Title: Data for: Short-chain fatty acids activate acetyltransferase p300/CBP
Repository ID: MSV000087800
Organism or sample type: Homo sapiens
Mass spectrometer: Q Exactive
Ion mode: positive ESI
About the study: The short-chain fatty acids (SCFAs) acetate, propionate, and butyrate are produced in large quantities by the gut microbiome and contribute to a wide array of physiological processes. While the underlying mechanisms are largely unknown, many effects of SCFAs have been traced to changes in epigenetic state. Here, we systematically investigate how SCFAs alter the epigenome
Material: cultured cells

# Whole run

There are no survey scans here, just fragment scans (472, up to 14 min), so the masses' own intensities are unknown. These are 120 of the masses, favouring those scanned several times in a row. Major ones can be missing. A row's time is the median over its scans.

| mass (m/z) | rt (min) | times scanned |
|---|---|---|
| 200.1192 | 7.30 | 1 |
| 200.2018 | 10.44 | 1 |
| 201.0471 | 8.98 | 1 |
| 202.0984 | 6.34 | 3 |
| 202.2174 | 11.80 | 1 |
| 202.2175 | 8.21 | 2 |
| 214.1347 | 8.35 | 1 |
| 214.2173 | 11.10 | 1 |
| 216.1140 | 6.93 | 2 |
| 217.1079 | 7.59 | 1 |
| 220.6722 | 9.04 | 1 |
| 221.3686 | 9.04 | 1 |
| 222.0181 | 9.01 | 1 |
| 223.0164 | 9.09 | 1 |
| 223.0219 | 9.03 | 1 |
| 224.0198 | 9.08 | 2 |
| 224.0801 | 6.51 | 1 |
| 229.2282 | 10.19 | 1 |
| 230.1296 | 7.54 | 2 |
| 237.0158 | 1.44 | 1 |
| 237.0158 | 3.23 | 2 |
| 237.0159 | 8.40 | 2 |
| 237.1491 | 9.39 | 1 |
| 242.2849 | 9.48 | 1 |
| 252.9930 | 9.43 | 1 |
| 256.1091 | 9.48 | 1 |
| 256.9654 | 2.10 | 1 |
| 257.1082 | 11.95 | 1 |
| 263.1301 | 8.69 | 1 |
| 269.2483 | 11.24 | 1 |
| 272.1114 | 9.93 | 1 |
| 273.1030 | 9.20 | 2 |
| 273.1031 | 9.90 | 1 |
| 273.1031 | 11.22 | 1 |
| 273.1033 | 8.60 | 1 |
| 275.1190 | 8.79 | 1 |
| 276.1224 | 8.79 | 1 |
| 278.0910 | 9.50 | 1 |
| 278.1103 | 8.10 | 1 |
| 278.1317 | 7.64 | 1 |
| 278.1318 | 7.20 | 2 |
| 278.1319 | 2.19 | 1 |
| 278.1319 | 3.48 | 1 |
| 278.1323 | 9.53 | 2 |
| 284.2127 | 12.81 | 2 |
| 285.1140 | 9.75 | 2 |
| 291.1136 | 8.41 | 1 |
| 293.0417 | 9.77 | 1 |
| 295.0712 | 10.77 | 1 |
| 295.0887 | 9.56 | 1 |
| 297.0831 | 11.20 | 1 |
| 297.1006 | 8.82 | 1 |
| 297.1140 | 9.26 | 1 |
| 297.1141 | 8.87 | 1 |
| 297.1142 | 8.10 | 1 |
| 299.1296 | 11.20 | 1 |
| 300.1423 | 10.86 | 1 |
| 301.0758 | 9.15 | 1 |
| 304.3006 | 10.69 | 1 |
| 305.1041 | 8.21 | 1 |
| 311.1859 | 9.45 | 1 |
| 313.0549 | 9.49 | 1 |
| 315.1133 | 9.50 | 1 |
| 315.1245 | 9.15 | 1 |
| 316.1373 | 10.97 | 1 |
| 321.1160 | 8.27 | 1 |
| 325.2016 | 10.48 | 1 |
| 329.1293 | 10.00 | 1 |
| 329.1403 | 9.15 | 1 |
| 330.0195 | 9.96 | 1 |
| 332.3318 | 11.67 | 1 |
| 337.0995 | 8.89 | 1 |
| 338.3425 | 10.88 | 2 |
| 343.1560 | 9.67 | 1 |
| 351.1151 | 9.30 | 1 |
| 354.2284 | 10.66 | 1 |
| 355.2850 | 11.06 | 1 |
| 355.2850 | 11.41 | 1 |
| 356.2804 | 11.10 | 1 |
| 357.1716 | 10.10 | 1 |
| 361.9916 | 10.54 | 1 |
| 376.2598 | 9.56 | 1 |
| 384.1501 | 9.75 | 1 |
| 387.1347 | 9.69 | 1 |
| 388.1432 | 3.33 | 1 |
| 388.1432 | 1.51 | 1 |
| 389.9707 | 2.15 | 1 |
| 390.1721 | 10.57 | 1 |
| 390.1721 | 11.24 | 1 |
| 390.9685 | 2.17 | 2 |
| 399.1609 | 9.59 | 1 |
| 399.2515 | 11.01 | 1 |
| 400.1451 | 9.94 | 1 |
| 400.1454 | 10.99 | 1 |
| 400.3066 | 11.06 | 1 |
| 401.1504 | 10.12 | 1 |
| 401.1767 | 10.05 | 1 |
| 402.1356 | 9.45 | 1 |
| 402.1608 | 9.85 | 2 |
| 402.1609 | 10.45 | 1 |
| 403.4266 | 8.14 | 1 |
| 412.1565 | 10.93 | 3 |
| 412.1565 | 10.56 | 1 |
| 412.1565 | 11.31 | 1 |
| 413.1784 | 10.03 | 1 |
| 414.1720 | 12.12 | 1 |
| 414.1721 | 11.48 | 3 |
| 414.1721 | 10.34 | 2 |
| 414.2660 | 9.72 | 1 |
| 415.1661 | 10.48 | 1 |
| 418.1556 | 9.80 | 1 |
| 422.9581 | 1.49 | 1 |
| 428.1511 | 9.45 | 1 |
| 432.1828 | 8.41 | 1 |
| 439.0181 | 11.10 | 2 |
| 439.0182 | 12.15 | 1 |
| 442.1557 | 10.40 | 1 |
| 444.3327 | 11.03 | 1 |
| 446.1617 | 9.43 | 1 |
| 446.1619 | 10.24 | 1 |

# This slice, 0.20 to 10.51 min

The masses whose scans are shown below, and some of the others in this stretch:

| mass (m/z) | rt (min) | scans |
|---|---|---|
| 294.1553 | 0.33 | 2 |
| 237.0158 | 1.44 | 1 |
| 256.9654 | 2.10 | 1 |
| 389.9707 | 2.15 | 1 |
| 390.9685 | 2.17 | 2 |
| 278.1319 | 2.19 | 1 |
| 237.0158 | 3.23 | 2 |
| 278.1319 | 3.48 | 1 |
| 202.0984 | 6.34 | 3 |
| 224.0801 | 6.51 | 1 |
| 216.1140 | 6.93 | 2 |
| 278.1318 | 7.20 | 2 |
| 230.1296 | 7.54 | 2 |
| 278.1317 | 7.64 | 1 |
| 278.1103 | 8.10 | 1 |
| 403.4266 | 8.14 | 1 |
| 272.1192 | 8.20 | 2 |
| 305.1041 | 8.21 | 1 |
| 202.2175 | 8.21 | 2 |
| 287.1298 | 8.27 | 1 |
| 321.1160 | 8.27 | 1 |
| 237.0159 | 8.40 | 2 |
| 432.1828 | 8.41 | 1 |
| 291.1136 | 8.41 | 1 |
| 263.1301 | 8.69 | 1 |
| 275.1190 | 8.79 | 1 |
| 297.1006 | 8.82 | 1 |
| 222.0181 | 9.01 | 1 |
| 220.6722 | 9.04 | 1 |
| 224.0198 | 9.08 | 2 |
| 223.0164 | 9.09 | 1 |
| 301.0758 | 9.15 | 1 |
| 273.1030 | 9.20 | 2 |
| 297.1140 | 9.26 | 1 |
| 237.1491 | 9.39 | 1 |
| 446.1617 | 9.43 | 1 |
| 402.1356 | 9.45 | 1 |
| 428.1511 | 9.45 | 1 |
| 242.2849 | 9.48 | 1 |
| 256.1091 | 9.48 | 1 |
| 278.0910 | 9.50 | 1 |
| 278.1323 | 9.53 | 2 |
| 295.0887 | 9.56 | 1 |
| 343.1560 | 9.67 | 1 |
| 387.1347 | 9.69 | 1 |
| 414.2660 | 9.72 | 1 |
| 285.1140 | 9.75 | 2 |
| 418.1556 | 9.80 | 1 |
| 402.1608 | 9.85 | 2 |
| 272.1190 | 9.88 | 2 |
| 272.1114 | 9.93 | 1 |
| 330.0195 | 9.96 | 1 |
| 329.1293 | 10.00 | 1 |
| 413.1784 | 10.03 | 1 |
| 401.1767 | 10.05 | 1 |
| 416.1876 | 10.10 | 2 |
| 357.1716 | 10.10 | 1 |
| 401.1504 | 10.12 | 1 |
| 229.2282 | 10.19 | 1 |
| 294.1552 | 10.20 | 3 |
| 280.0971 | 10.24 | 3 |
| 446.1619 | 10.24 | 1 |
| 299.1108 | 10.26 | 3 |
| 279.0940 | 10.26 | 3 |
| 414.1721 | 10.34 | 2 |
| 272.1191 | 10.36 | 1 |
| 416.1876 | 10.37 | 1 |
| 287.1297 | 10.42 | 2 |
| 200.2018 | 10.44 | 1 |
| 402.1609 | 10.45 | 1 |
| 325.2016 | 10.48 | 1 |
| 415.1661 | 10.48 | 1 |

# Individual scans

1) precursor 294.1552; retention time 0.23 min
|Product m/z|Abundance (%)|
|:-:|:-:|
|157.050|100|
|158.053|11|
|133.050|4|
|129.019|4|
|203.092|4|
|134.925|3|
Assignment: Likely Triethyl citrate, CCOC(=O)CC(O)(CC(=O)OCC)C(=O)OCC (C12H20O7, [M+NH4]+). (p = 0.87).
Assigned peaks: 133.050: C5H9O4+
Candidates for C12H20O7 [M+NH4]+, with the chance of each: Triethyl citrate, CCOC(=O)CC(O)(CC(=O)OCC)C(=O)OCC, p=0.87; not listed, p=0.13

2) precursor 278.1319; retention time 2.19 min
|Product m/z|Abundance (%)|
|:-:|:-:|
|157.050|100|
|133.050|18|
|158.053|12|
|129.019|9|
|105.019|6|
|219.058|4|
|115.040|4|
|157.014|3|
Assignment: Likely Triethyl citrate, CCOC(=O)CC(O)(CC(=O)OCC)C(=O)OCC (C12H20O7, [M+H]+). The selected precursor is its M+1 isotope peak. (p = 0.72)

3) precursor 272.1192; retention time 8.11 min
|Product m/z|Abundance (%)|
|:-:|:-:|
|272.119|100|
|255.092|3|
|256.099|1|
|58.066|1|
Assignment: Ion C18H14N3+, likely [M+H]+ of C18H13N3; structure open. (p = 0.90).
Assigned peaks: 272.119: C18H14N3+ precursor; 255.092: C18H11N2+
Candidates for C18H13N3 [M+H]+, with the chance of each: 12H-indolo[3,2-c]carbazol-5-amine, Nn1c2ccccc2c2c3[nH]c4ccccc4c3ccc21, p=0.06; 11H-indolo[2,3-a]carbazol-12-amine, Nn1c2ccccc2c2ccc3c4ccccc4[nH]c3c21, p=0.04; not listed, p=0.90

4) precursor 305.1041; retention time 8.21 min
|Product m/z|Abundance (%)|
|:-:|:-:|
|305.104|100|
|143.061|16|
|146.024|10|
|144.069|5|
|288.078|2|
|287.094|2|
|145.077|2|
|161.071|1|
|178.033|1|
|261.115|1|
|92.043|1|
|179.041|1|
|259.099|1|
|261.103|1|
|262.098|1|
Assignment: Ion C17H13N4O2+, likely [M+H]+ of C17H12N4O2; structure open. (p = 0.93).
Assigned peaks: 305.104: C17H13N4O2+ precursor; 288.078: C17H10N3O2+; 287.094: C17H11N4O+; 261.115: C16H13N4+; 161.071: C9H9N2O+; 145.077: C9H9N2+; 144.069: C9H8N2+•; 143.061: C9H7N2+
Candidates for C17H12N4O2 [M+H]+, with the chance of each: O=c1[nH]c2ccccc2c(=O)n1N=Cc1c[nH]c2ccccc12, p=0.19; O=c1[nH]c2ccccc2c(=O)n1Nc1ccc2ccccc2n1 (in silico), p=0.14; not listed, p=0.67

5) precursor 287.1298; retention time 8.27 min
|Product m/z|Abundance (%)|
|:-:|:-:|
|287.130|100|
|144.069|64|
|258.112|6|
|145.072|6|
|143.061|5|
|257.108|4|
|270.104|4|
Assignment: Best ion formula, uncertain: C18H15N4+. (p = 0.64).
Assigned peaks: 287.130: C18H15N4+ precursor; 270.104: C18H12N3+; 144.069: C9H8N2+•; 143.061: C9H7N2+

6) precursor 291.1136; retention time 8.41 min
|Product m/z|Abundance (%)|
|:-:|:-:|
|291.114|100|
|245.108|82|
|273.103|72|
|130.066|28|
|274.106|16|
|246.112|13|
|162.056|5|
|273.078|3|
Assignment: Ion C18H15N2O2+, likely [M+H]+ of C18H14N2O2; structure open. (p = 0.87).
Assigned peaks: 291.114: C18H15N2O2+ precursor; 273.103: C18H13N2O+; 245.108: C17H13N2+; 162.056: C9H8NO2+; 130.066: C9H8N+

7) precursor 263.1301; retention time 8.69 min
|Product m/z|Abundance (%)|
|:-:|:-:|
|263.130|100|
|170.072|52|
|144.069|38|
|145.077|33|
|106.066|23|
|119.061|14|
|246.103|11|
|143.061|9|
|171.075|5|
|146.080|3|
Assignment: Ion C16H15N4+, likely [M+H]+ of C16H14N4; structure open. (p = 0.99).
Assigned peaks: 263.130: C16H15N4+ precursor; 246.103: C16H12N3+; 170.072: C10H8N3+; 145.077: C9H9N2+; 144.069: C9H8N2+•; 143.061: C9H7N2+; 119.061: C7H7N2+; 106.066: C7H8N+

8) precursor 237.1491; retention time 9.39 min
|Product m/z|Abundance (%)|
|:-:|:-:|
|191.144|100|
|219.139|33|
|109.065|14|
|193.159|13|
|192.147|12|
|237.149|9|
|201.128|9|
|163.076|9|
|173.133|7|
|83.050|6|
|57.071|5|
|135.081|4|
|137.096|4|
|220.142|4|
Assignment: Ion C14H21O3+, likely [M+H]+ of C14H20O3; structure open. (p = 0.97).
Assigned peaks: 237.149: C14H21O3+ precursor; 219.139: C14H19O2+; 201.128: C14H17O+; 193.159: C13H21O+; 191.144: C13H19O+; 173.133: C13H17+; 163.076: C10H11O2+; 137.096: C9H13O+; 135.081: C9H11O+; 109.065: C7H9O+; 83.050: C5H7O+; 57.071: C4H9+

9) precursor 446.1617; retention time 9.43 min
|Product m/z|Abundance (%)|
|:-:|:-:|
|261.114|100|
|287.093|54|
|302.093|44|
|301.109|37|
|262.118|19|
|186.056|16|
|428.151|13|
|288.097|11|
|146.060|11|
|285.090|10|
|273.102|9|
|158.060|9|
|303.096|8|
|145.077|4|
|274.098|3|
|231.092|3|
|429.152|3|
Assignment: Losses from the precursor: H2O to 428.151. Fragments with one fitting formula: 158.060 C10H8NO+, 146.060 C9H8NO+.

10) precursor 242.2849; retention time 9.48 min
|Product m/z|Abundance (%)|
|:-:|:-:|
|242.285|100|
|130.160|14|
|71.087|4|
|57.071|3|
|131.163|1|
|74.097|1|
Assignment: Composition C16H36N+; not identified further. (p = 1.00).
Assigned peaks: 242.285: C16H36N+ precursor; 130.160: C8H20N+; 74.097: C4H12N+; 71.087: C5H11+; 57.071: C4H9+

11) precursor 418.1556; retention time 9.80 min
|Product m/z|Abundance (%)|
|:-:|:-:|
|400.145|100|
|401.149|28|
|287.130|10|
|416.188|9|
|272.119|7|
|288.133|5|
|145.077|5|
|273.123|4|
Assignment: Level 4: C17H17F2N9O2 | [M+H]+.
Assigned peaks: 400.145: C17H16F2N9O+; 145.077: C9H9N2+

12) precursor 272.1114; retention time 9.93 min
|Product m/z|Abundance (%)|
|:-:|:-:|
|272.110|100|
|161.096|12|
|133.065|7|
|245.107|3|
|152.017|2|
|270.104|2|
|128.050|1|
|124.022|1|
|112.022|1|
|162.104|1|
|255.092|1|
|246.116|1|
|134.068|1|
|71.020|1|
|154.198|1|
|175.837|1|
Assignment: Formula candidates: C16H18NOS+, score 0.94. The first would be C16H17NOS as [M+H]+. Assuming C16H18NOS+: fragment formulas: 161.096 C11H13O+, 152.017 C7H6NOS+, 133.065 C9H9O+, 128.050 C9H6N+, 124.022 C6H6NS+, 112.022 C5H6NS+.

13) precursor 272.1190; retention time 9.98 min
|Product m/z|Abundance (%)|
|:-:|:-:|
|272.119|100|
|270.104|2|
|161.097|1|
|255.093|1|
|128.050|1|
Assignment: Best ion formula, uncertain: C18H14N3+.

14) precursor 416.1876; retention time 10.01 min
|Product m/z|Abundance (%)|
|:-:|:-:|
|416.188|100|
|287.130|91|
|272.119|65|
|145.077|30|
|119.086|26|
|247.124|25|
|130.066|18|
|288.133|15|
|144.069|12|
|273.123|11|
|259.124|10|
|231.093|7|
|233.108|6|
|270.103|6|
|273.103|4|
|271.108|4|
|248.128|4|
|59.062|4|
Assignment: Fragments with one fitting formula: 145.077 C9H9N2+, 130.066 C9H8N+, 119.086 C9H11+. Commonly read as 130.066 (indole methylene), though other structures fit.

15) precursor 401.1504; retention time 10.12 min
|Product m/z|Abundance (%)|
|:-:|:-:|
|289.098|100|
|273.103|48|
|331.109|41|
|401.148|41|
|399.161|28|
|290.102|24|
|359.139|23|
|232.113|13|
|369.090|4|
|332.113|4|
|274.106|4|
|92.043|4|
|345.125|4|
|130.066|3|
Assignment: Losses from the precursor: C2H2O to 359.139. Formula candidates: C16H25N4O6S+, score 0.16.

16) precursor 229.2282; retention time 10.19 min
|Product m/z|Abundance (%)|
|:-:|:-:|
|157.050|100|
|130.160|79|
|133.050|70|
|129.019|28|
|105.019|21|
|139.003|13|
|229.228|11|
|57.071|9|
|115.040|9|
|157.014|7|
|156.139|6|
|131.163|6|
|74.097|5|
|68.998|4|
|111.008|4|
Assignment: Ion C13H29N2O+, likely [M+H]+ of C13H28N2O; structure open. Some main peaks are unassigned, so the spectrum may be mixed.

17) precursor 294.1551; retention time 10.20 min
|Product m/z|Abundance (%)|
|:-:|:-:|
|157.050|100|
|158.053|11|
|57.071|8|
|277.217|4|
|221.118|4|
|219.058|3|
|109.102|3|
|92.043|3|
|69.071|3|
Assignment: Likely Triethyl citrate, CCOC(=O)CC(O)(CC(=O)OCC)C(=O)OCC (C12H20O7, [M+NH4]+). A better scan would help confirm this. (p = 0.83).
Assigned peaks: 57.071: C4H9+
Candidates for C12H20O7 [M+NH4]+, with the chance of each: Triethyl citrate, CCOC(=O)CC(O)(CC(=O)OCC)C(=O)OCC, p=0.83; not listed, p=0.17

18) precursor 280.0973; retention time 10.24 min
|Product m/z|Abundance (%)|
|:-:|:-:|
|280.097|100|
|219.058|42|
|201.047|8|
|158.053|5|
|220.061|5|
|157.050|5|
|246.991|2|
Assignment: Best ion formula, uncertain: C18H16OP+. The selected precursor is its M+1 isotope peak.

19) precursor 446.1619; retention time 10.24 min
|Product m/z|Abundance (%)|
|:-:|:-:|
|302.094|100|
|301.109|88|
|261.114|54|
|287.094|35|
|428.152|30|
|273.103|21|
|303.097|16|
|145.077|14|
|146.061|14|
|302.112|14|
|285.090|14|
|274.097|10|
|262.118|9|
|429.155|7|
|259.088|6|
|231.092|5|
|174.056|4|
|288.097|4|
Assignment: Losses from the precursor: H2O to 428.152. Fragments with one fitting formula: 145.077 C9H9N2+. Formula candidates: C19H24N7O4S+, score 0.37.

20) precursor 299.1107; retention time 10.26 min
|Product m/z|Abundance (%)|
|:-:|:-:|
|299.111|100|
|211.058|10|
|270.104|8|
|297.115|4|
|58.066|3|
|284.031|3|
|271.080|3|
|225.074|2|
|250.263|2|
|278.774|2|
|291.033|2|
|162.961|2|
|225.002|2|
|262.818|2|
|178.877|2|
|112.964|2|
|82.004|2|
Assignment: Composition C12H20NaO7+; not identified further. A better scan would help confirm this.

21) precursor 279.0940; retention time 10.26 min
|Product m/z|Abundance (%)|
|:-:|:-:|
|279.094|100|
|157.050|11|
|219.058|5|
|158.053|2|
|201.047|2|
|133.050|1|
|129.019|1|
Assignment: Best ion formula, uncertain: C18H16OP+.

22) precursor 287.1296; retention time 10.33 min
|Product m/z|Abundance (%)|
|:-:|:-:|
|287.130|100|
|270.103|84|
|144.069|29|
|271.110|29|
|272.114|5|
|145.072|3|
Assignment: Best ion formula, uncertain: C18H15N4+. (p = 0.67).
Assigned peaks: 287.130: C18H15N4+ precursor; 270.103: C18H12N3+; 144.069: C9H8N2+•
Candidates for C18H14N4 [M+H]+, with the chance of each: Nc1ccc(-c2ccc(N)c3cccnc23)c2ncccc12 (in silico), p=0.11; not listed, p=0.89

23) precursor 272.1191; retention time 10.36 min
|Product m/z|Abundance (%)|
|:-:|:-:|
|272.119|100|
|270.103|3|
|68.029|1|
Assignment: Best ion formula, uncertain: C18H14N3+.

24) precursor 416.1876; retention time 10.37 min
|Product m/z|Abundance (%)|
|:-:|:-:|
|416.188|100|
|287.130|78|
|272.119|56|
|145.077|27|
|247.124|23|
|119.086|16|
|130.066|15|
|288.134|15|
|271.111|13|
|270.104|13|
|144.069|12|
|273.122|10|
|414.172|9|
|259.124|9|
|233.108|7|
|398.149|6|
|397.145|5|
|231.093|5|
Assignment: Fragments with one fitting formula: 145.077 C9H9N2+, 130.066 C9H8N+, 119.086 C9H11+. Commonly read as 130.066 (indole methylene), though other structures fit.

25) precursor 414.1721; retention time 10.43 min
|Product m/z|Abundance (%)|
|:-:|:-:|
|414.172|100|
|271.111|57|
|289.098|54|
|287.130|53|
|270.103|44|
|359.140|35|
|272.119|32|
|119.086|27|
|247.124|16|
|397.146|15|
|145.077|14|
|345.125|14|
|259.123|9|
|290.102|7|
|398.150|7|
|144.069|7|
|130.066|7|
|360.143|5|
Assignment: Losses from the precursor: NH3 to 397.146. Fragments with one fitting formula: 145.077 C9H9N2+, 130.066 C9H8N+, 119.086 C9H11+.

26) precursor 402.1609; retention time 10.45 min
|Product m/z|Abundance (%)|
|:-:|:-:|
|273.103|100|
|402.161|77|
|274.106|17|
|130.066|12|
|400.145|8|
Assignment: Fragments with one fitting formula: 130.066 C9H8N+.

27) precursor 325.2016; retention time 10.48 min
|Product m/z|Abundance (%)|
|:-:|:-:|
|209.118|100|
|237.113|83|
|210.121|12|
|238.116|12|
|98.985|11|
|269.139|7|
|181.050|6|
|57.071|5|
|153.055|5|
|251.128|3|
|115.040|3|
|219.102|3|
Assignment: Ion C18H29O5+, likely [M+H]+ of C18H28O5; structure open. (p = 0.82).
Assigned peaks: 269.139: C14H21O5+; 237.113: C13H17O4+; 209.118: C12H17O3+; 181.050: C9H9O4+; 153.055: C8H9O3+; 57.071: C4H9+

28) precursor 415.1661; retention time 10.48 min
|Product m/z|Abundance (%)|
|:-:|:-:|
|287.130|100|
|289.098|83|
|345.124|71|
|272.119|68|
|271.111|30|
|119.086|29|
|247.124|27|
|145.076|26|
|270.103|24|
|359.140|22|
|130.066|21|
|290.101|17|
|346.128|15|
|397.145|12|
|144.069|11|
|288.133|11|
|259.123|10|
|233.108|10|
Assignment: Fragments with one fitting formula: 145.076 C9H9N2+, 130.066 C9H8N+, 119.086 C9H11+. Commonly read as 130.066 (indole methylene), though other structures fit.

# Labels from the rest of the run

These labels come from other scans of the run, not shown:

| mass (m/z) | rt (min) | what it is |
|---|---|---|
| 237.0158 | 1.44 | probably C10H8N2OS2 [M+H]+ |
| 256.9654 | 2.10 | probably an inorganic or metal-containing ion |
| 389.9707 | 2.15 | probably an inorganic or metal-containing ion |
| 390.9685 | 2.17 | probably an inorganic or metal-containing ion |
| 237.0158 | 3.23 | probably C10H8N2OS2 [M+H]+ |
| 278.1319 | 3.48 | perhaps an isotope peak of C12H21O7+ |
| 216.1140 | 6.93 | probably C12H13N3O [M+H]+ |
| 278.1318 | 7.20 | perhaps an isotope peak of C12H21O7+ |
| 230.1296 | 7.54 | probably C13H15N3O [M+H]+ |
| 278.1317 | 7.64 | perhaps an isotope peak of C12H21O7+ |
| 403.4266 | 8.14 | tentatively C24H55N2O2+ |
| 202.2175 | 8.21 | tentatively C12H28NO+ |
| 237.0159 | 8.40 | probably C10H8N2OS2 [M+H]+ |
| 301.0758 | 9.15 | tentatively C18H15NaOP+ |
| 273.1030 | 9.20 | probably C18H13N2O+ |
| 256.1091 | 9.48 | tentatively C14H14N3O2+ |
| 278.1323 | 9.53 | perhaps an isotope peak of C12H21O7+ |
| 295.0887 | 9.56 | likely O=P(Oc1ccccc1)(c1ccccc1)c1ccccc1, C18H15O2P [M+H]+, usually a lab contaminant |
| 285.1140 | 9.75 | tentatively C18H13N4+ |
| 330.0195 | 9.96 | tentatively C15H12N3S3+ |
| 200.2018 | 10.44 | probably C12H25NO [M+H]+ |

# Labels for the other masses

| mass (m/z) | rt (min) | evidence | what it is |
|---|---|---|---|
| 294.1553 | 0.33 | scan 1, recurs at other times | likely Triethyl citrate, C12H20O7 [M+NH4]+, usually a lab contaminant (perhaps background, or a peak's tail) |
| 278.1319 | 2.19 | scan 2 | perhaps an isotope peak of C12H21O7+ |
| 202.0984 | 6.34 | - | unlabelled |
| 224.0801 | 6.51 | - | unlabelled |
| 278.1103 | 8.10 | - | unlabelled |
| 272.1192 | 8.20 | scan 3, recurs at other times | probably C18H13N3 [M+H]+ (perhaps background, or a peak's tail) |
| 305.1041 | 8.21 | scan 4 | probably C17H12N4O2 [M+H]+ |
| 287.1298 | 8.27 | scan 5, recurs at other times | tentatively C18H15N4+ (perhaps background, or a peak's tail) |
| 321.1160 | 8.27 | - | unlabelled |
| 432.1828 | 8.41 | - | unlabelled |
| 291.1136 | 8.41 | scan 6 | probably C18H14N2O2 [M+H]+ |
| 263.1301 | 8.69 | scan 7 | probably C16H14N4 [M+H]+ |
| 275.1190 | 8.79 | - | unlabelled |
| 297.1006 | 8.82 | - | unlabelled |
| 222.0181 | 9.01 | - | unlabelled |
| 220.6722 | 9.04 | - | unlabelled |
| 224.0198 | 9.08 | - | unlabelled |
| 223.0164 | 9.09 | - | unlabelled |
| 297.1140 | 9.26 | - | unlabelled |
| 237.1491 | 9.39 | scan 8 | probably C14H20O3 [M+H]+ |
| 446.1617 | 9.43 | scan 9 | unlabelled |
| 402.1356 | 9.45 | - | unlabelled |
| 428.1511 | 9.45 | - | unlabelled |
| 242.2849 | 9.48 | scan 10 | C16H36N+ |
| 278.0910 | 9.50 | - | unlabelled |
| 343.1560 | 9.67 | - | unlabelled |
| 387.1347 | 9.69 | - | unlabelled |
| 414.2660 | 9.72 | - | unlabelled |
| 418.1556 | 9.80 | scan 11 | probably C17H17F2N9O2 [M+H]+ |
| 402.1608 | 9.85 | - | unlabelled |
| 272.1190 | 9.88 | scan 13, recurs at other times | tentatively C18H14N3+ (perhaps background, or a peak's tail) |
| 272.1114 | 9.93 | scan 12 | unlabelled |
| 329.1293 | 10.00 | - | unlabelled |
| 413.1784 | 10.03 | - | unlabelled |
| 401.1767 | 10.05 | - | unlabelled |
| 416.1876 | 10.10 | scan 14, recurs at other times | unlabelled (perhaps background, or a peak's tail) |
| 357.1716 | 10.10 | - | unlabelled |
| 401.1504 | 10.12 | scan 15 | unlabelled |
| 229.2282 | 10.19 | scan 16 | probably C13H28N2O [M+H]+ (the spectrum may be mixed) |
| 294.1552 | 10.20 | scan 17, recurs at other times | likely Triethyl citrate, C12H20O7 [M+NH4]+, usually a lab contaminant (perhaps background, or a peak's tail) |
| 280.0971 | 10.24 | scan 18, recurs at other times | perhaps an isotope peak of C18H16OP+ (perhaps background, or a peak's tail) |
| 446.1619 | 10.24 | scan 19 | unlabelled |
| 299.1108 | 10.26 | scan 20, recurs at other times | probably C12H20NaO7+ (perhaps background, or a peak's tail) |
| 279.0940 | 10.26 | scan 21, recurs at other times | tentatively C18H16OP+ (perhaps background, or a peak's tail) |
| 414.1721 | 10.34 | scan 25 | unlabelled |
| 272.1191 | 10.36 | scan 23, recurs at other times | tentatively C18H14N3+ (perhaps background, or a peak's tail) |
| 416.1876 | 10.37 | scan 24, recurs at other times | unlabelled (perhaps background, or a peak's tail) |
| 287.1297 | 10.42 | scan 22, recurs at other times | tentatively C18H15N4+ (perhaps background, or a peak's tail) |
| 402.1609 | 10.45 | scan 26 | unlabelled |
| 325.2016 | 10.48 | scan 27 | probably C18H28O5 [M+H]+ |
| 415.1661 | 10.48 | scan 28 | unlabelled |